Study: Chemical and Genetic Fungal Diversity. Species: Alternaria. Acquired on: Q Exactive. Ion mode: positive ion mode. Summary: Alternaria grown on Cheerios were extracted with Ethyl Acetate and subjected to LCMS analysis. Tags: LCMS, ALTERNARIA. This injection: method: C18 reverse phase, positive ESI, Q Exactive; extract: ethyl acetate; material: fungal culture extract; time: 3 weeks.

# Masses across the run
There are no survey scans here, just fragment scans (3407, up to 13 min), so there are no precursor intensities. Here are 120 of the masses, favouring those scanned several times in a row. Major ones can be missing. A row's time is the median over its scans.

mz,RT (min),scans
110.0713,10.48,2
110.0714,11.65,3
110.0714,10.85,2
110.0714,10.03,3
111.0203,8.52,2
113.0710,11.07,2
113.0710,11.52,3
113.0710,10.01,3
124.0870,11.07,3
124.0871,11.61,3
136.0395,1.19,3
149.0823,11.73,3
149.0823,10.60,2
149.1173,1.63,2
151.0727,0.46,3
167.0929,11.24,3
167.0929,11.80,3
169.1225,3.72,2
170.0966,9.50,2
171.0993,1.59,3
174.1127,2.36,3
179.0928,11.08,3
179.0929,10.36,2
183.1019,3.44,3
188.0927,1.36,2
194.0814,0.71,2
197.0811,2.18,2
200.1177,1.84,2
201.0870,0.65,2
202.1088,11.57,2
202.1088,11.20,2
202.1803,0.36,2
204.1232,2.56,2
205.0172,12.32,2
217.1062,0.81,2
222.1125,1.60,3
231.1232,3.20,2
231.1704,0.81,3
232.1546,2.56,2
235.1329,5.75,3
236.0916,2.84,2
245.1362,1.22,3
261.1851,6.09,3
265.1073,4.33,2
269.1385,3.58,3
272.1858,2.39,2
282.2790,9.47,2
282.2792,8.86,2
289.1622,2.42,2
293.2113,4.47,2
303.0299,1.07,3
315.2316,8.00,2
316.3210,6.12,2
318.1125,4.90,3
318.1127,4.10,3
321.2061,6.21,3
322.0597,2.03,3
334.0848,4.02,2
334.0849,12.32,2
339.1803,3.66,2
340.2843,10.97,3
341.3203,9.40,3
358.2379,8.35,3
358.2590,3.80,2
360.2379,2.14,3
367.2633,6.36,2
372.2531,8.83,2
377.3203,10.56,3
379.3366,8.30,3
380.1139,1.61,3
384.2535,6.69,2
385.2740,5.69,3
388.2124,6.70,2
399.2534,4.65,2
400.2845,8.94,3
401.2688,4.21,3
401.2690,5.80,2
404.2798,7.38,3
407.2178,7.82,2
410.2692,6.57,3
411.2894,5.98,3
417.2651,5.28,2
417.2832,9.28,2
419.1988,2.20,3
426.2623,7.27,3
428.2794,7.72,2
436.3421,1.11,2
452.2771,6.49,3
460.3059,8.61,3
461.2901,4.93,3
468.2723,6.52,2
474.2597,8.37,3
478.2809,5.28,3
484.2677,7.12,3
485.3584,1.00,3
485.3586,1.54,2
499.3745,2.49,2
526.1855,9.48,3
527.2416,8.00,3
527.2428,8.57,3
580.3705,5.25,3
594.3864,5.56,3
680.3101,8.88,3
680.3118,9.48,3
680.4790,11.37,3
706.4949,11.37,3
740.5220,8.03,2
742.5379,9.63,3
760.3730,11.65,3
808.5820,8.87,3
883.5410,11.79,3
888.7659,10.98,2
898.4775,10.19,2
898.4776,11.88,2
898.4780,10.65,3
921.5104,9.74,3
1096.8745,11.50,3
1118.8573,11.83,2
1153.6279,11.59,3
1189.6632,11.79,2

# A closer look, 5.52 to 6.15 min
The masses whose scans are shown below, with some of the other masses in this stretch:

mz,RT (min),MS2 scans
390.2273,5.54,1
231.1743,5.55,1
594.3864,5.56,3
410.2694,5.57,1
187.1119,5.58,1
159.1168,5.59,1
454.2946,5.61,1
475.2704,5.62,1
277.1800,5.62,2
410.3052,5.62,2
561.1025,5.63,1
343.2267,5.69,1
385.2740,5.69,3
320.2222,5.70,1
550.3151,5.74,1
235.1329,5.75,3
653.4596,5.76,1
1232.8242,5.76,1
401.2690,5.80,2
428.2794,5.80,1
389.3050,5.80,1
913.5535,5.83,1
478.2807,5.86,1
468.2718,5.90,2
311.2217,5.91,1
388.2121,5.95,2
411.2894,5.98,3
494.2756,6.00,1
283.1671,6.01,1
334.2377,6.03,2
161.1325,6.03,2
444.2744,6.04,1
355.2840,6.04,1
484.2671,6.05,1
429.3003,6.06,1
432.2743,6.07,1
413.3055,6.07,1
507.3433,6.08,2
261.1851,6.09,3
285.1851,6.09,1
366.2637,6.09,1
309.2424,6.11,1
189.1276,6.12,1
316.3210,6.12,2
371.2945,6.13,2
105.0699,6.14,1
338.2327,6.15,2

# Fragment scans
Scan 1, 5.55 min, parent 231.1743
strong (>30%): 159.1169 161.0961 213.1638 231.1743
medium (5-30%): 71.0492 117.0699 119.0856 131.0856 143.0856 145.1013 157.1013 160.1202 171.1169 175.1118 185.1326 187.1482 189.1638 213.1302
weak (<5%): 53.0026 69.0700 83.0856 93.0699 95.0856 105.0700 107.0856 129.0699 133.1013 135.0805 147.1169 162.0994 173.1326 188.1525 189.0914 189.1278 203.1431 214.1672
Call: Ion formula C16H23O+; adduct and structure open.
Assigned peaks: 71.0492: C4H7O+ | 95.0856: C7H11+ | 117.0699: C9H9+ | 119.0856: C9H11+ | 131.0856: C10H11+ | 133.1013: C10H13+ (C6H10O lost) | 143.0856: C11H11+ (C5H12O lost) | 145.1013: C11H13+ (C5H10O lost) | 157.1013: C12H13+ (C4H10O lost) | 159.1169: C12H15+ (C4H8O lost) | 161.0961: C11H13O+ (C5H10 lost) | 171.1169: C13H15+ (C3H8O lost) | 175.1118: C12H15O+ (C4H8 lost) | 185.1326: C14H17+ (C2H6O lost) | 187.1482: C14H19+ (C2H4O lost) | 189.1278: C13H17O+ (C3H6 lost) | 189.1638: C14H21+ (C2H2O lost) | 213.1638: C16H21+ (H2O lost) | 231.1743: precursor

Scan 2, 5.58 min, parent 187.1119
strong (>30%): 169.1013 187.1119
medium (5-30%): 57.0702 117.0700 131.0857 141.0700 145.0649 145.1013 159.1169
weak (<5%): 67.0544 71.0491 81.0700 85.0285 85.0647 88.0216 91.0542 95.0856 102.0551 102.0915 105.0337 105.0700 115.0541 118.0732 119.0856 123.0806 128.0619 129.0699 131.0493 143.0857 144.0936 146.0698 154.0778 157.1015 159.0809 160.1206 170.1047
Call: Ion formula C13H15O+; adduct and structure open.
Assigned peaks: 57.0702: C4H9+ | 81.0700: C6H9+ | 95.0856: C7H11+ (C6H4O lost) | 105.0700: C8H9+ (C5H6O lost) | 117.0700: C9H9+ (C4H6O lost) | 119.0856: C9H11+ (C4H4O lost) | 123.0806: C8H11O+ (C5H4 lost) | 131.0857: C10H11+ (C3H4O lost) | 141.0700: C11H9+ (C2H6O lost) | 143.0857: C11H11+ (C2H4O lost) | 145.0649: C10H9O+ (C3H6 lost) | 145.1013: C11H13+ (C2H2O lost) | 159.0809: C11H11O+ (C2H4 lost) | 159.1169: C12H15+ (CO lost) | 169.1013: C13H13+ (H2O lost) | 187.1119: precursor

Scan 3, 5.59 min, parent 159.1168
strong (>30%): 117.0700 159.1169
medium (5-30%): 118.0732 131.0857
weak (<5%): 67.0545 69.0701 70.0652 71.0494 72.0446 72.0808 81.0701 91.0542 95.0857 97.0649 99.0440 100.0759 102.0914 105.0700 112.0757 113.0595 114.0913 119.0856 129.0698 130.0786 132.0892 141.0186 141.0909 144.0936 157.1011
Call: Ion formula C12H15+; adduct and structure open.
Assigned peaks: 117.0700: C9H9+ (C3H6 lost) | 131.0857: C10H11+ (C2H4 lost) | 159.1169: precursor

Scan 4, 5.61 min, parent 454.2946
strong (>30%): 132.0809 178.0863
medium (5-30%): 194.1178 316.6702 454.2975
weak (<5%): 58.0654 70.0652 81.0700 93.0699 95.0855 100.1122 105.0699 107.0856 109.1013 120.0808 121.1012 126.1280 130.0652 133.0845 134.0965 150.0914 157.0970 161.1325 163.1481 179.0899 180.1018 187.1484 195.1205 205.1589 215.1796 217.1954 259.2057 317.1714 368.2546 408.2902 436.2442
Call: Tentative composition C28H40NO4+.
Assigned peaks: 132.0809: C9H10N+ | 178.0863: C10H12NO2+ | 194.1178: C11H16NO2+ | 454.2975: precursor

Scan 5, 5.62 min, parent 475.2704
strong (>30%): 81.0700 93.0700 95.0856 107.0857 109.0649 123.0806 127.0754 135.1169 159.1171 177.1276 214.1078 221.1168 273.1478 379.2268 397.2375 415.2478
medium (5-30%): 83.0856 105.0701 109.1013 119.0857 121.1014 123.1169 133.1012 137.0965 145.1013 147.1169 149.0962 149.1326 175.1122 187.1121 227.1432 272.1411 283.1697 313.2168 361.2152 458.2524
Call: Ion formula C27H39O7+; adduct and structure open.
Assigned peaks: 81.0700: C6H9+ | 83.0856: C6H11+ | 93.0700: C7H9+ | 95.0856: C7H11+ | 105.0701: C8H9+ | 107.0857: C8H11+ | 109.0649: C7H9O+ | 109.1013: C8H13+ | 119.0857: C9H11+ | 121.1014: C9H13+ | 123.0806: C8H11O+ | 123.1169: C9H15+ | 127.0754: C7H11O2+ | 133.1012: C10H13+ | 135.1169: C10H15+ | 137.0965: C9H13O+ | 145.1013: C11H13+ | 147.1169: C11H15+ | 149.0962: C10H13O+ | 149.1326: C11H17+ | 159.1171: C12H15+ | 175.1122: C12H15O+ | 177.1276: C12H17O+ | 187.1121: C13H15O+ | 221.1168: C13H17O3+ | 227.1432: C16H19O+ | 272.1411: C17H20O3+• | 273.1478: C17H21O3+ | 283.1697: C19H23O2+ | 313.2168: C21H29O2+ | 361.2152: C25H29O2+ | 379.2268: C25H31O3+ | 397.2375: C25H33O4+ (C2H6O3 lost) | 415.2478: C25H35O5+ (C2H4O2 lost)

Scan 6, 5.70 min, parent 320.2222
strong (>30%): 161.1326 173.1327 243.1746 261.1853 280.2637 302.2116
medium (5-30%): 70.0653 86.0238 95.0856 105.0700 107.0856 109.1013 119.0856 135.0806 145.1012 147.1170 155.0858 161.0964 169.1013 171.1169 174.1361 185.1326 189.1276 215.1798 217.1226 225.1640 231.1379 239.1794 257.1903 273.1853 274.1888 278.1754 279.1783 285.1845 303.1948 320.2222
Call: Ion formula C19H30NO3+; adduct and structure open.
Assigned peaks: 70.0653: C4H8N+ | 86.0238: C3H4NO2+ | 95.0856: C7H11+ | 105.0700: C8H9+ | 107.0856: C8H11+ | 109.1013: C8H13+ | 119.0856: C9H11+ | 135.0806: C9H11O+ | 145.1012: C11H13+ | 147.1170: C11H15+ | 155.0858: C12H11+ | 161.0964: C11H13O+ | 161.1326: C12H17+ | 169.1013: C13H13+ | 171.1169: C13H15+ | 173.1327: C13H17+ | 185.1326: C14H17+ | 189.1276: C13H17O+ | 215.1798: C16H23+ | 217.1226: C14H17O2+ | 225.1640: C17H21+ | 231.1379: C15H19O2+ (C4H11NO lost) | 239.1794: C18H23+ | 243.1746: C17H23O+ (C2H7NO2 lost) | 257.1903: C18H25O+ (CH5NO2 lost) | 261.1853: C17H25O2+ (C2H5NO lost) | 273.1853: C18H25O2+ (CH5NO lost) | 278.1754: C16H24NO3+ (C3H6 lost) | 285.1845: C19H25O2+ (H2O + NH3 lost) | 302.2116: C19H28NO2+ (H2O lost) | 303.1948: C19H27O3+ (NH3 lost) | 320.2222: precursor

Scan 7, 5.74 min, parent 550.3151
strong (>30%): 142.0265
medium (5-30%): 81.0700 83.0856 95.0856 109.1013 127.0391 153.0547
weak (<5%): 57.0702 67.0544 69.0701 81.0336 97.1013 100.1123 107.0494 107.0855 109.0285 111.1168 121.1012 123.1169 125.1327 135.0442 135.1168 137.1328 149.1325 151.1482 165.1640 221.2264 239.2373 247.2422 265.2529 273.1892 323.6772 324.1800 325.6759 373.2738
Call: C26H49NO9P+; most likely C26H48NO9P as [M+H]+. No structure assigned.
Assigned peaks: 81.0700: C6H9+ | 83.0856: C6H11+ | 95.0856: C7H11+ | 109.1013: C8H13+ | 127.0391: C6H7O3+ | 142.0265: C2H9NO4P+ | 153.0547: C8H9O3+ | 239.2373: C16H31O+
Possible structures for C26H48NO9P [M+H]+ (probability): 0.15 CC1CCCCCCCCCCCCCC(O)C(O)C2OC2C(OP(=O)(O)OCCN)CC=CC(=O)O1 (in silico) | 0.85 other

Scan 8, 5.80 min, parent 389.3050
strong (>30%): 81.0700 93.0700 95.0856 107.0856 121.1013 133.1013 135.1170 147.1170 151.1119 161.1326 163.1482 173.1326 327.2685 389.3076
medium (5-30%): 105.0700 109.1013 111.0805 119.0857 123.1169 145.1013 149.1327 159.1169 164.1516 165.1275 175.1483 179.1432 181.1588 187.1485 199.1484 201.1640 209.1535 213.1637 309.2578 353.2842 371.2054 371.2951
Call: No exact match. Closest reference: 9-acetyl-17-hydroxy-10,14-dimethyl-20-oxahexacyclo[11.9.0.0<2,10>.0<4,9>.0<14, 19>.0<19,21>]docosane, CC(=O)C12CCCCC1CC1C3CC4OC45CC(O)CCC5(C)C3CCC12C ([M+H]+ 387.2894), shifted by +2.0157 (+H2). That gives C25H40O3 ([M+H]+). Reads as two more hydrogens (a reduced form). The link is tentative.
Assigned peaks: 81.0700: C6H9+ | 93.0700: C7H9+ | 95.0856: C7H11+ | 105.0700: C8H9+ | 107.0856: C8H11+ | 109.1013: C8H13+ | 119.0857: C9H11+ | 121.1013: C9H13+ | 123.1169: C9H15+ | 133.1013: C10H13+ | 135.1170: C10H15+ | 145.1013: C11H13+ | 147.1170: C11H15+ | 149.1327: C11H17+ | 151.1119: C10H15O+ | 159.1169: C12H15+ | 161.1326: C12H17+ | 163.1482: C12H19+ | 173.1326: C13H17+ | 175.1483: C13H19+ | 179.1432: C12H19O+ | 187.1485: C14H19+ | 199.1484: C15H19+ | 201.1640: C15H21+ | 213.1637: C16H21+ | 309.2578: C23H33+ | 327.2685: C23H35O+ (C2H6O2 lost) | 353.2842: C25H37O+ (2 H2O lost) | 371.2951: C25H39O2+ (H2O lost) | 389.3076: precursor

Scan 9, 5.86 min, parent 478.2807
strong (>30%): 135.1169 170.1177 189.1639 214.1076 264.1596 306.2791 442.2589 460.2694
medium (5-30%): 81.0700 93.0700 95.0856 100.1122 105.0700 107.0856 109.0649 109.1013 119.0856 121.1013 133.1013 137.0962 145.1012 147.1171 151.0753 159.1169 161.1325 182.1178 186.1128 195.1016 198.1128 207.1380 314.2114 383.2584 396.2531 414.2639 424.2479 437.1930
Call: C26H40NO7+; most likely C26H39NO7 as [M+H]+. No structure assigned.
Assigned peaks: 81.0700: C6H9+ | 93.0700: C7H9+ | 95.0856: C7H11+ | 100.1122: C6H14N+ | 105.0700: C8H9+ | 107.0856: C8H11+ | 109.0649: C7H9O+ | 109.1013: C8H13+ | 119.0856: C9H11+ | 121.1013: C9H13+ | 133.1013: C10H13+ | 135.1169: C10H15+ | 137.0962: C9H13O+ | 145.1012: C11H13+ | 147.1171: C11H15+ | 151.0753: C9H11O2+ | 159.1169: C12H15+ | 161.1325: C12H17+ | 170.1177: C9H16NO2+ | 182.1178: C10H16NO2+ | 186.1128: C9H16NO3+ | 189.1639: C14H21+ | 195.1016: C11H15O3+ | 198.1128: C10H16NO3+ | 207.1380: C13H19O2+ | 214.1076: C10H16NO4+ | 264.1596: C15H22NO3+ | 306.2791: C20H36NO+ | 314.2114: C20H28NO2+ | 383.2584: C25H35O3+ (CH5NO4 lost) | 396.2531: C25H34NO3+ | 414.2639: C25H36NO4+ (CH2O2 + H2O lost) | 424.2479: C26H34NO4+ (3 H2O lost) | 442.2589: C26H36NO5+ (2 H2O lost) | 460.2694: C26H38NO6+ (H2O lost)

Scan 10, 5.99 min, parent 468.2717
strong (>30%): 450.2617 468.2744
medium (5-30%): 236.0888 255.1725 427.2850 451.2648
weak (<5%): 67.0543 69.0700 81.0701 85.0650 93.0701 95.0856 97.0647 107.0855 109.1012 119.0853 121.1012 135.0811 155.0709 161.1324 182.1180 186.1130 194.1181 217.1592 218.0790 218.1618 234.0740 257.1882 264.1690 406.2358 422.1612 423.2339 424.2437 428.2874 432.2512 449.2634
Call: C26H39NNaO5+; most likely C26H39NO5 as [M+Na]+. No structure assigned.
Assigned peaks: 81.0701: C6H9+ | 95.0856: C7H11+ | 97.0647: C6H9O+ | 109.1012: C8H13+ | 119.0853: C9H11+ | 155.0709: C8H11O3+ | 218.0790: C10H13NNaO3+ | 236.0888: C10H15NNaO4+ | 255.1725: C16H24NaO+ | 450.2617: C26H37NNaO4+ (H2O lost) | 468.2744: precursor

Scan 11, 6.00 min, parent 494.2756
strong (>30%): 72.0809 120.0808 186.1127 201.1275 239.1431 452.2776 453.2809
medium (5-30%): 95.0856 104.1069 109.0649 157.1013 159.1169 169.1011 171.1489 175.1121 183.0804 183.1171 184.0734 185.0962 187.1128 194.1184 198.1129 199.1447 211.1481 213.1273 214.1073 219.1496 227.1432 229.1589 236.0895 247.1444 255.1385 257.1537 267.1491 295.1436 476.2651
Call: Precursor loses H2O to 476.2651. By mass alone: 169.1011 C13H13+, 159.1169 C12H15+, 157.1013 C12H13+, 120.0808 C8H10N+, 109.0649 C7H9O+, 104.1069 C5H14NO+, 95.0856 C7H11+, 72.0809 C4H10N+. Possible markers: 120.0808 (phenylalanine immonium).

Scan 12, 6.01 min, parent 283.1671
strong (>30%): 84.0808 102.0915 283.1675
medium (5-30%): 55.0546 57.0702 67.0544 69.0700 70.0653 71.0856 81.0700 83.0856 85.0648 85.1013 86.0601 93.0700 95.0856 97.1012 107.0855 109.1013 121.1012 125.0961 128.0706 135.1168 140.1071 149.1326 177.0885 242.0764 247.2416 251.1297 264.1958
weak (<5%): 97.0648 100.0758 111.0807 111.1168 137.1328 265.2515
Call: By mass alone: 149.1326 C11H17+, 140.1071 C8H14NO+, 137.1328 C10H17+, 135.1168 C10H15+, 128.0706 C6H10NO2+, 125.0961 C8H13O+, 121.1012 C9H13+, 111.1168 C8H15+, 111.0807 C7H11O+, 109.1013 C8H13+, 107.0855 C8H11+, 102.0915 C5H12NO+, 100.0758 C5H10NO+, 97.1012 C7H13+, 97.0648 C6H9O+, 95.0856 C7H11+, 93.0700 C7H9+, 86.0601 C4H8NO+, 85.1013 C6H13+, 85.0648 C5H9O+, 84.0808 C5H10N+, 83.0856 C6H11+, 81.0700 C6H9+, 71.0856 C5H11+, 70.0653 C4H8N+, 69.0700 C5H9+, 67.0544 C5H7+, 57.0702 C4H9+, 55.0546 C4H7+. Possible markers: 84.0808 (lysine or pipecolate immonium), 70.0653 (proline immonium).

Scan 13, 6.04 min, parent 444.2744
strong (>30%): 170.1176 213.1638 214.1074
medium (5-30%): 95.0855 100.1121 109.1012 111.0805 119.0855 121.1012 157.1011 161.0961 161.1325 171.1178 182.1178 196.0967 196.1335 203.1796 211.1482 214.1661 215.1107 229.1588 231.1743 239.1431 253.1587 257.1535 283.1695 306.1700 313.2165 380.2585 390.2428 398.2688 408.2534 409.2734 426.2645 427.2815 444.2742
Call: Ion formula C26H38NO5+; adduct and structure open.
Assigned peaks: 95.0855: C7H11+ | 100.1121: C6H14N+ | 109.1012: C8H13+ | 111.0805: C7H11O+ | 119.0855: C9H11+ | 121.1012: C9H13+ | 157.1011: C12H13+ | 161.0961: C11H13O+ | 161.1325: C12H17+ | 170.1176: C9H16NO2+ | 171.1178: C13H15+ | 182.1178: C10H16NO2+ | 196.0967: C10H14NO3+ | 196.1335: C11H18NO2+ | 203.1796: C15H23+ | 211.1482: C16H19+ | 213.1638: C16H21+ | 214.1074: C10H16NO4+ | 229.1588: C16H21O+ | 231.1743: C16H23O+ | 239.1431: C17H19O+ | 253.1587: C18H21O+ | 257.1535: C17H21O2+ | 283.1695: C19H23O2+ | 306.1700: C17H24NO4+ | 313.2165: C21H29O2+ | 380.2585: C25H34NO2+ (CH2O2 + H2O lost) | 390.2428: C26H32NO2+ (3 H2O lost) | 398.2688: C25H36NO3+ (CH2O2 lost) | 408.2534: C26H34NO3+ (2 H2O lost) | 426.2645: C26H36NO4+ (H2O lost) | 444.2742: precursor

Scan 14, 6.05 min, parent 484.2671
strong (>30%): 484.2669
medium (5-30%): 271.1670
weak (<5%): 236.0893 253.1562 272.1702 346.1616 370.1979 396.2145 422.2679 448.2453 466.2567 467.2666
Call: C26H39NNaO6+; most likely C26H39NO6 as [M+Na]+. No structure assigned.
Assigned peaks: 236.0893: C10H15NNaO4+ | 253.1562: C16H22NaO+ | 271.1670: C16H24NaO2+ | 346.1616: C17H25NNaO5+ | 370.1979: C20H29NNaO4+ | 396.2145: C22H31NNaO4+ (C4H8O2 lost) | 422.2679: C25H37NNaO3+ (CH2O3 lost) | 466.2567: C26H37NNaO5+ (H2O lost) | 484.2669: precursor

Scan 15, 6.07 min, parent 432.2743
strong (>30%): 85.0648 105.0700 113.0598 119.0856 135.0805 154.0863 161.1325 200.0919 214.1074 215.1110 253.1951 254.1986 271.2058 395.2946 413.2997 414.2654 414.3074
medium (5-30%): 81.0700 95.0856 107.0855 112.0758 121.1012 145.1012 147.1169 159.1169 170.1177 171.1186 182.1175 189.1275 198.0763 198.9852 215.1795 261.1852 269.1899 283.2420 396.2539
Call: Ion formula C25H38NO5+; adduct and structure open.
Assigned peaks: 81.0700: C6H9+ | 85.0648: C5H9O+ | 95.0856: C7H11+ | 105.0700: C8H9+ | 107.0855: C8H11+ | 112.0758: C6H10NO+ | 113.0598: C6H9O2+ | 119.0856: C9H11+ | 121.1012: C9H13+ | 135.0805: C9H11O+ | 145.1012: C11H13+ | 147.1169: C11H15+ | 154.0863: C8H12NO2+ | 159.1169: C12H15+ | 161.1325: C12H17+ | 170.1177: C9H16NO2+ | 182.1175: C10H16NO2+ | 189.1275: C13H17O+ | 198.0763: C9H12NO4+ | 200.0919: C9H14NO4+ | 214.1074: C10H16NO4+ | 215.1795: C16H23+ | 253.1951: C19H25+ | 261.1852: C17H25O2+ | 269.1899: C19H25O+ | 271.2058: C19H27O+ | 283.2420: C21H31+ | 396.2539: C25H34NO3+ (2 H2O lost) | 414.2654: C25H36NO4+ (H2O lost)

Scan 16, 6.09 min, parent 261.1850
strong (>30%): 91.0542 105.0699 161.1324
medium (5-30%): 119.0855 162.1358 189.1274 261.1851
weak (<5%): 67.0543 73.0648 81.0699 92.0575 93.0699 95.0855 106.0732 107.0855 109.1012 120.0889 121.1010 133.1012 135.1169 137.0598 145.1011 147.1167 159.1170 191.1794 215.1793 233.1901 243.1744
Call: Ion formula C17H25O2+; adduct and structure open. Class: Prenol lipids.
Assigned peaks: 91.0542: C7H7+ | 95.0855: C7H11+ | 105.0699: C8H9+ | 119.0855: C9H11+ | 161.1324: C12H17+ | 189.1274: C13H17O+ (C4H8O lost) | 261.1851: precursor

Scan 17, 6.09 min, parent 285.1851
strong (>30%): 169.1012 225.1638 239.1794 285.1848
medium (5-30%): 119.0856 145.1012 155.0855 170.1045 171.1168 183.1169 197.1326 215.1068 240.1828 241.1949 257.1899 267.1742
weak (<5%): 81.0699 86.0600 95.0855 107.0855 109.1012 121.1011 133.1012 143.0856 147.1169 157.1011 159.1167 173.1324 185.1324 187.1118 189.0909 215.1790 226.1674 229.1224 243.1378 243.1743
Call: Ion formula C19H25O2+; adduct and structure open.
Assigned peaks: 95.0855: C7H11+ | 109.1012: C8H13+ | 119.0856: C9H11+ | 145.1012: C11H13+ | 155.0855: C12H11+ | 169.1012: C13H13+ | 171.1168: C13H15+ | 183.1169: C14H15+ | 187.1118: C13H15O+ (C6H10O lost) | 197.1326: C15H17+ (C4H8O2 lost) | 215.1068: C14H15O2+ (C5H10 lost) | 225.1638: C17H21+ (C2H4O2 lost) | 229.1224: C15H17O2+ (C4H8 lost) | 239.1794: C18H23+ (CH2O2 lost) | 241.1949: C18H25+ (CO2 lost) | 243.1743: C17H23O+ (C2H2O lost) | 257.1899: C18H25O+ (CO lost) | 267.1742: C19H23O+ (H2O lost) | 285.1848: precursor

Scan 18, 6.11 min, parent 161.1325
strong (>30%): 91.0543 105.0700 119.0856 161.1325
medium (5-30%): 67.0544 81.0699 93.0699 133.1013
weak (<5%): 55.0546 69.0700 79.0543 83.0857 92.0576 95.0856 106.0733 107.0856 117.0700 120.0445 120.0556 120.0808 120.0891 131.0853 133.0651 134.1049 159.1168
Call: Ion formula C12H17+; adduct and structure open.
Assigned peaks: 55.0546: C4H7+ | 67.0544: C5H7+ (C7H10 lost) | 69.0700: C5H9+ (C7H8 lost) | 81.0699: C6H9+ (C6H8 lost) | 91.0543: C7H7+ (C5H10 lost) | 93.0699: C7H9+ (C5H8 lost) | 95.0856: C7H11+ (C5H6 lost) | 105.0700: C8H9+ (C4H8 lost) | 107.0856: C8H11+ (C4H6 lost) | 119.0856: C9H11+ (C3H6 lost) | 133.1013: C10H13+ (C2H4 lost) | 161.1325: precursor

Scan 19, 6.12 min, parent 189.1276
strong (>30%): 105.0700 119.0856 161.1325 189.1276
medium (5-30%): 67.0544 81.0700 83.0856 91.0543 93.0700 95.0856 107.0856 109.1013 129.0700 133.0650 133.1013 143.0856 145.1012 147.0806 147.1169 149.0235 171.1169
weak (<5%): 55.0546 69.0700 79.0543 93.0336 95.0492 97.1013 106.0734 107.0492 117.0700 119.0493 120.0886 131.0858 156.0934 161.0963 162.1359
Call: Ion formula C13H17O+; adduct and structure open.
Assigned peaks: 55.0546: C4H7+ | 67.0544: C5H7+ | 69.0700: C5H9+ | 79.0543: C6H7+ | 81.0700: C6H9+ | 83.0856: C6H11+ | 91.0543: C7H7+ (C6H10O lost) | 93.0336: C6H5O+ (C7H12 lost) | 93.0700: C7H9+ (C6H8O lost) | 95.0856: C7H11+ (C6H6O lost) | 97.1013: C7H13+ (C6H4O lost) | 105.0700: C8H9+ (C5H8O lost) | 107.0492: C7H7O+ (C6H10 lost) | 107.0856: C8H11+ (C5H6O lost) | 109.1013: C8H13+ (C5H4O lost) | 119.0493: C8H7O+ (C5H10 lost) | 119.0856: C9H11+ (C4H6O lost) | 129.0700: C10H9+ (C3H8O lost) | 131.0858: C10H11+ (C3H6O lost) | 133.0650: C9H9O+ (C4H8 lost) | 133.1013: C10H13+ (C3H4O lost) | 143.0856: C11H11+ (C2H6O lost) | 145.1012: C11H13+ (C2H4O lost) | 147.0806: C10H11O+ (C3H6 lost) | 147.1169: C11H15+ (C2H2O lost) | 161.0963: C11H13O+ (C2H4 lost) | 161.1325: C12H17+ (CO lost) | 171.1169: C13H15+ (H2O lost) | 189.1276: precursor

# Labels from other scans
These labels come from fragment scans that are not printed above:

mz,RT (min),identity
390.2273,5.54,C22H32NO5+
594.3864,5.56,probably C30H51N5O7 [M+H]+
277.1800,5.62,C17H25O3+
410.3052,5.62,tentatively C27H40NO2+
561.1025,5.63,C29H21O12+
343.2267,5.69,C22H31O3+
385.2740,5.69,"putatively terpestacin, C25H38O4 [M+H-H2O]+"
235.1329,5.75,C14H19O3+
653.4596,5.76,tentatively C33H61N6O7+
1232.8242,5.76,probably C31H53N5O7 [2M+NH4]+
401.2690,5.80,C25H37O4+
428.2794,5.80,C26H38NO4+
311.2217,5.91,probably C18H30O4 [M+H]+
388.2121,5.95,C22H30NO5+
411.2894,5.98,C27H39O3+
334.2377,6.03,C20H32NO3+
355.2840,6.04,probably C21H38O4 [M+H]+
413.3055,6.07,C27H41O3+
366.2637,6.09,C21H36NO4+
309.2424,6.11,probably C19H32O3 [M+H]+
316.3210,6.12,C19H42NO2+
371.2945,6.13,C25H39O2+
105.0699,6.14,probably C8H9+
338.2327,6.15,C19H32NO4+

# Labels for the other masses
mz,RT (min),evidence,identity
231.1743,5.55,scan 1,C16H23O+
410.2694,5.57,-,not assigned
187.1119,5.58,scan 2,C13H15O+
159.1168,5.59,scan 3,C12H15+
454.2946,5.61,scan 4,tentatively C28H40NO4+
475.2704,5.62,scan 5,C27H39O7+
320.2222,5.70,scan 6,C19H30NO3+
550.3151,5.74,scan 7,probably C26H48NO9P [M+H]+
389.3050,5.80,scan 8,probably C25H40O3 [M+H]+
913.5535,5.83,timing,probably [2M+Na]+ of the molecule that gives 468.2718 (C26H39NO5)
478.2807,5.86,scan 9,probably C26H39NO7 [M+H]+
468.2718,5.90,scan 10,probably C26H39NO5 [M+Na]+
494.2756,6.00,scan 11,not assigned
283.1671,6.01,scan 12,not assigned
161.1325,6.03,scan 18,C12H17+
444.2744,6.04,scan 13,C26H38NO5+
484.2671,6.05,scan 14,probably C26H39NO6 [M+Na]+
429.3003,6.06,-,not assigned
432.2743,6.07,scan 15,C25H38NO5+
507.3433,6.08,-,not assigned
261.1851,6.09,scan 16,C17H25O2+
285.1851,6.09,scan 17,C19H25O2+
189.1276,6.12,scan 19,C13H17O+

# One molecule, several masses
- At 5.90 min, 2 masses probably come from one molecule, C26H39NO5: 468.2718 [M+Na]+ and 913.5535 [2M+Na]+.